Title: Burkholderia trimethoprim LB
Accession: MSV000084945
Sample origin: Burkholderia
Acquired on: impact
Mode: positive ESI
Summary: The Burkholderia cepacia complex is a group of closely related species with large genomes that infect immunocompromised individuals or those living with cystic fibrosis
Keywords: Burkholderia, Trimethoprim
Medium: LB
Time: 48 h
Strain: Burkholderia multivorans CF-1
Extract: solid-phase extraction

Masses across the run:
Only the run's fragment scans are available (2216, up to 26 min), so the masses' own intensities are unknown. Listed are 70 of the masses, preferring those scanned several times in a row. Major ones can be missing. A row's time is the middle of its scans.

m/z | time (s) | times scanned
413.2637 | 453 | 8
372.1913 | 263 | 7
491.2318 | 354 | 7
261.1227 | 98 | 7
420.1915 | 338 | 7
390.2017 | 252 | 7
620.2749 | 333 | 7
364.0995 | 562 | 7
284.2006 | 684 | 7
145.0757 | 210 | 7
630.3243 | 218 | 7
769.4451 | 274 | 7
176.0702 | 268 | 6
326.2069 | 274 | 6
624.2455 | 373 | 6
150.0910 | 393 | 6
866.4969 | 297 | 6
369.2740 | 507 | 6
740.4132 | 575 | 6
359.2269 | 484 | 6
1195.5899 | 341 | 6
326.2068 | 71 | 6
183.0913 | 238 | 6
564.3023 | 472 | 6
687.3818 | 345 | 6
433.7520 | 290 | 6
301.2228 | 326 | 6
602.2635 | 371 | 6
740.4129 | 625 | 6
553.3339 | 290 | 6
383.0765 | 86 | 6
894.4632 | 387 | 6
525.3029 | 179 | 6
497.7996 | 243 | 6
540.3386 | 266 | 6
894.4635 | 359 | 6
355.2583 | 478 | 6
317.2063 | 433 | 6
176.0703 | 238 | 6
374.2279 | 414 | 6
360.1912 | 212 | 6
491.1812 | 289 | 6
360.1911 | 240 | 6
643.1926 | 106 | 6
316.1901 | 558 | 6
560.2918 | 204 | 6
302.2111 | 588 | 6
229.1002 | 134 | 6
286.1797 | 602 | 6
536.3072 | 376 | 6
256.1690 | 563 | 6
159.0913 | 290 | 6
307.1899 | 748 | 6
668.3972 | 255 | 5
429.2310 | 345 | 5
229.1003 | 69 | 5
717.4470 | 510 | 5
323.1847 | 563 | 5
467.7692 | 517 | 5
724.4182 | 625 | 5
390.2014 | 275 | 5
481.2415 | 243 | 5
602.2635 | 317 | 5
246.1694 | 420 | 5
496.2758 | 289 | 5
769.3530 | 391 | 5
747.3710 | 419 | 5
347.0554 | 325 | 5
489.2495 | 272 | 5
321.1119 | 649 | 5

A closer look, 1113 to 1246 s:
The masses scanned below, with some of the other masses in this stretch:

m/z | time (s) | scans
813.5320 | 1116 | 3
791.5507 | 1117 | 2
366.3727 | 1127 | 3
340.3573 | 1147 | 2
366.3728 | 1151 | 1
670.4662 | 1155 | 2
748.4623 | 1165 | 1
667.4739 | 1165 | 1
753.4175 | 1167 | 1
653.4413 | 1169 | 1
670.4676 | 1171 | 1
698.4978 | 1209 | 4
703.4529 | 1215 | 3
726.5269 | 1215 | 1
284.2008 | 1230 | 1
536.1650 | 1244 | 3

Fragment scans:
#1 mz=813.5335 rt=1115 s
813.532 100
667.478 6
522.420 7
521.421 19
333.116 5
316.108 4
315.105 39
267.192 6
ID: Ion C42H78NaO13+, likely [M+Na]+ of C42H78O13; structure open. (p = 0.94).
Candidates for C42H78O13 [M+Na]+, with the chance of each:
0.08 CCCCCCCCCCCCCC(CC(=O)O)OC(=O)CC(CCCCCCCCCCC)OC1OC(C)C(O)C(O)C1OC1OC(C)C(O)C(O)C1O (in silico)
0.05 CCCCCCCCCCCCCC(CC(=O)OC(CCCCCCCCCCC)CC(=O)O)OC1OC(C)C(O)C(O)C1OC1OC(C)C(O)C(O)C1O (in silico)
0.87 other
Peaks:
813.532 C42H78NaO13+ precursor
667.478 C38H67O9+
521.421 C32H57O5+
333.116 C12H22NaO9+
315.105 C12H20NaO8+
267.192 C14H28NaO3+

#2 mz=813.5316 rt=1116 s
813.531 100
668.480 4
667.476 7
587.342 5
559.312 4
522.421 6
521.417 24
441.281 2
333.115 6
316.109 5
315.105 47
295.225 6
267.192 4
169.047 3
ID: Ion C42H78NaO13+, likely [M+Na]+ of C42H78O13; structure open. (p = 0.95).
Candidates for C42H78O13 [M+Na]+, with the chance of each:
0.08 CCCCCCCCCCCCCC(CC(=O)O)OC(=O)CC(CCCCCCCCCCC)OC1OC(C)C(O)C(O)C1OC1OC(C)C(O)C(O)C1O (in silico)
0.05 CCCCCCCCCCCCCC(CC(=O)OC(CCCCCCCCCCC)CC(=O)O)OC1OC(C)C(O)C(O)C1OC1OC(C)C(O)C(O)C1O (in silico)
0.87 other
Peaks:
813.531 C42H78NaO13+ precursor
667.476 C36H68NaO9+
587.342 C30H51O11+
559.312 C28H47O11+
521.417 C30H58NaO5+
441.281 C22H42NaO7+
333.115 C12H22NaO9+
315.105 C12H20NaO8+
295.225 C18H31O3+
267.192 C14H28NaO3+
169.047 C6H10NaO4+

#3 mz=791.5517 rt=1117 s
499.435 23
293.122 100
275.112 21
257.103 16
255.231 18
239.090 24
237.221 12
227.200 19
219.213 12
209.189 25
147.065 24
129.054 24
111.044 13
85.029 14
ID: Appears at about the same time as scan 1, and together they fit one molecule, C42H78O13, as [M+Na]+ there and [M+H]+ here. So this ion is probably C42H79O13+.
Candidates for C42H78O13 [M+H]+, with the chance of each:
0.09 CCCCCCCCCCCCCC(CC(=O)O)OC(=O)CC(CCCCCCCCCCC)OC1OC(C)C(O)C(O)C1OC1OC(C)C(O)C(O)C1O (in silico)
0.03 CCCCCCCCCCCCCC(CC(=O)OC(CCCCCCCCCCC)CC(=O)O)OC1OC(C)C(O)C(O)C1OC1OC(C)C(O)C(O)C1O (in silico)
0.88 other
Peaks:
499.435 C30H59O5+
293.122 C12H21O8+
275.112 C12H19O7+
255.231 C16H31O2+
239.090 C12H15O5+
237.221 C16H29O+
227.200 C14H27O2+
147.065 C6H11O4+
129.054 C6H9O3+
111.044 C6H7O2+
85.029 C4H5O2+

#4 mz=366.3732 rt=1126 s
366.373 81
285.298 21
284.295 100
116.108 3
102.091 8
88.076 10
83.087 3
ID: [M+H]+ of C24H47NO; probably N-cyclohexyloctadecanamide, CCCCCCCCCCCCCCCCCC(=O)NC1CCCCC1 or a near isomer. (p = 0.78). Likely class: Fatty Acyls.
Peaks:
366.373 C24H48NO+ precursor
284.295 C18H38NO+
102.091 C5H12NO+
88.076 C4H10NO+

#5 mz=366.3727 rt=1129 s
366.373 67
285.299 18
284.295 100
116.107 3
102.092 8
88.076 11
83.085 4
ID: [M+H]+ of C24H47NO; probably N-cyclohexyloctadecanamide, CCCCCCCCCCCCCCCCCC(=O)NC1CCCCC1 or a near isomer. (p = 0.78). Likely class: Fatty Acyls.
Peaks:
366.373 C24H48NO+ precursor
284.295 C18H38NO+
102.092 C5H12NO+
88.076 C4H10NO+
83.085 C6H11+

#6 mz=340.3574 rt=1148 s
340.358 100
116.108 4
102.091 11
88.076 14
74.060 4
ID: [M+H]+ of C22H45NO; a weak lead is Docosanamide, CCCCCCCCCCCCCCCCCCCCCC(N)=O or something close to it. (p = 0.69). Likely class: Fatty Acyls.
Peaks:
340.358 C22H46NO+ precursor
116.108 C6H14NO+
102.091 C5H12NO+
88.076 C4H10NO+
74.060 C3H8NO+

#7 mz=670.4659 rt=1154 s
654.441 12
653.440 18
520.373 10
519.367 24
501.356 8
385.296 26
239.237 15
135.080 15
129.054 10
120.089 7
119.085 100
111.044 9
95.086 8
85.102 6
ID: Ion formula probably C40H64NO7+. (p = 0.70).
Peaks:
653.440 C40H61O7+
519.367 C31H51O6+
501.356 C31H49O5+
385.296 C22H41O5+
239.237 C16H31O+
135.080 C9H11O+
129.054 C6H9O3+
119.085 C9H11+
111.044 C6H7O2+
95.086 C7H11+
85.102 C6H13+

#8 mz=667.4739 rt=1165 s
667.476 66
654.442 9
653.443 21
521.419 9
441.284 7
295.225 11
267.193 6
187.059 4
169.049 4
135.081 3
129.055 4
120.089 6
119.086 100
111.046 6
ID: Ion C36H68NaO9+, likely [M+Na]+ of C36H68O9; structure open. (p = 0.98).
Candidates for C36H68O9 [M+Na]+, with the chance of each:
0.14 CCCCCCCCCCCCCC(CC(=O)OC(CCCCCCCCCCC)CC(=O)O)OC1OC(C)C(O)C(O)C1O (in silico)
0.05 CCCCCCCCCCCCCCCC(=O)OCC(COC1OC(C)C(O)C(O)C1O)OC(=O)CCCCCCCCCC
0.04 CCCCCCCCCCCCCC(CC(=O)O)OC(=O)CC(CCCCCCCCCCC)OC1OC(C)C(O)C(O)C1O (in silico)
0.77 other
Peaks:
667.476 C36H68NaO9+ precursor
521.419 C32H57O5+
441.284 C24H41O7+
295.225 C16H32NaO3+
267.193 C14H28NaO3+
129.055 C6H9O3+
119.086 C9H11+

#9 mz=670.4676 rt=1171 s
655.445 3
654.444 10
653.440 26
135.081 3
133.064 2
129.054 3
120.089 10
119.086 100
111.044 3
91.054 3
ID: Ion formula probably C40H64NO7+. (p = 0.77).
Peaks:
653.440 C40H61O7+
119.086 C9H11+

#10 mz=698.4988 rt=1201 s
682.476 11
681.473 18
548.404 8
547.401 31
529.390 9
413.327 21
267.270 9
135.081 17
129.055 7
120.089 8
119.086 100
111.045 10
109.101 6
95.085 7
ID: Ion formula probably C42H68NO7+. (p = 0.64).
Peaks:
681.473 C42H65O7+
413.327 C24H45O5+
135.081 C9H11O+
129.055 C6H9O3+
119.086 C9H11+
111.045 C6H7O2+
109.101 C8H13+
95.085 C7H11+

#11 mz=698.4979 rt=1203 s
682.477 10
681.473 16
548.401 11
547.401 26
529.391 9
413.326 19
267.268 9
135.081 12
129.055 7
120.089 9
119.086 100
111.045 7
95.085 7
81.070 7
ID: Ion formula probably C42H68NO7+. (p = 0.64).
Peaks:
681.473 C42H65O7+
413.326 C24H45O5+
267.268 C18H35O+
135.081 C9H11O+
129.055 C6H9O3+
119.086 C9H11+
111.045 C6H7O2+
95.085 C7H11+
81.070 C6H9+

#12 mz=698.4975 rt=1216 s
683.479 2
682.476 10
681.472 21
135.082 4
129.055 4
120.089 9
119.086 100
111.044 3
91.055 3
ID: Ion C42H68NO7+, likely [M+NH4]+ of C42H64O7; structure open. (p = 0.72).
Candidates for C42H64O7 [M+NH4]+, with the chance of each:
0.33 CCCCCCCCCCCCCCCCCC(=O)OCC(O)C1OC(c2ccc(C)c(C)c2)OC2COC(c3ccc(C)c(C)c3)OC21
0.67 other
Peaks:
681.472 C42H65O7+
129.055 C6H9O3+
119.086 C9H11+

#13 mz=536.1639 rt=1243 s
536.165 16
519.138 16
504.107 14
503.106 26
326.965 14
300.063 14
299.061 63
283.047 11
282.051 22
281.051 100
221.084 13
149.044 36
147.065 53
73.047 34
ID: Mass differences fit NH3 to 519.138. Small ions: 149.044 C5H9O5+, 147.065 C6H11O4+. Formula: undetermined. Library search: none.

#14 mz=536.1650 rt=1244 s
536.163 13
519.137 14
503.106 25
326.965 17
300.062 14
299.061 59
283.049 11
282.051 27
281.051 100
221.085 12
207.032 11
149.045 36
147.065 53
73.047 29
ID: Small ions: 149.045 C5H9O5+, 147.065 C6H11O4+. Formula: undetermined. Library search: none.

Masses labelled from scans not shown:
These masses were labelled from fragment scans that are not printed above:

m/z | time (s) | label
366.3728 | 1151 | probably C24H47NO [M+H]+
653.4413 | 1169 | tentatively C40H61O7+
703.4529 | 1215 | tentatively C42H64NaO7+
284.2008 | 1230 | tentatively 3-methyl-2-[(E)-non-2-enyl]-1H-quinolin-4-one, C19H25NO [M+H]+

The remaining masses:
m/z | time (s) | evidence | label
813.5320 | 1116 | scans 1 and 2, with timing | probably [M+Na]+ of the molecule that gives 791.5507 (C42H78O13)
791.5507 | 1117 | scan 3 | probably C42H78O13 [M+H]+
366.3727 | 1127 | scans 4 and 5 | likely N-cyclohexyloctadecanamide or an isomer, C24H47NO [M+H]+, usually a lab contaminant
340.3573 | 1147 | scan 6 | tentatively Docosanamide or an isomer, C22H45NO [M+H]+, usually a lab contaminant
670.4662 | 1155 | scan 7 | tentatively C40H64NO7+
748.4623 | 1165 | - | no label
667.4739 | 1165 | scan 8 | probably C36H68O9 [M+Na]+
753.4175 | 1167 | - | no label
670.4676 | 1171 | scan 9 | tentatively C40H64NO7+
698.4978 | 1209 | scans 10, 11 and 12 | probably C42H64O7 [M+NH4]+
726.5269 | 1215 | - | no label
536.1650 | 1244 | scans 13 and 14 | no label

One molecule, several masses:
- At 1117 s, 2 masses probably come from one molecule, C42H78O13: 791.5507 [M+H]+ and 813.5320 [M+Na]+.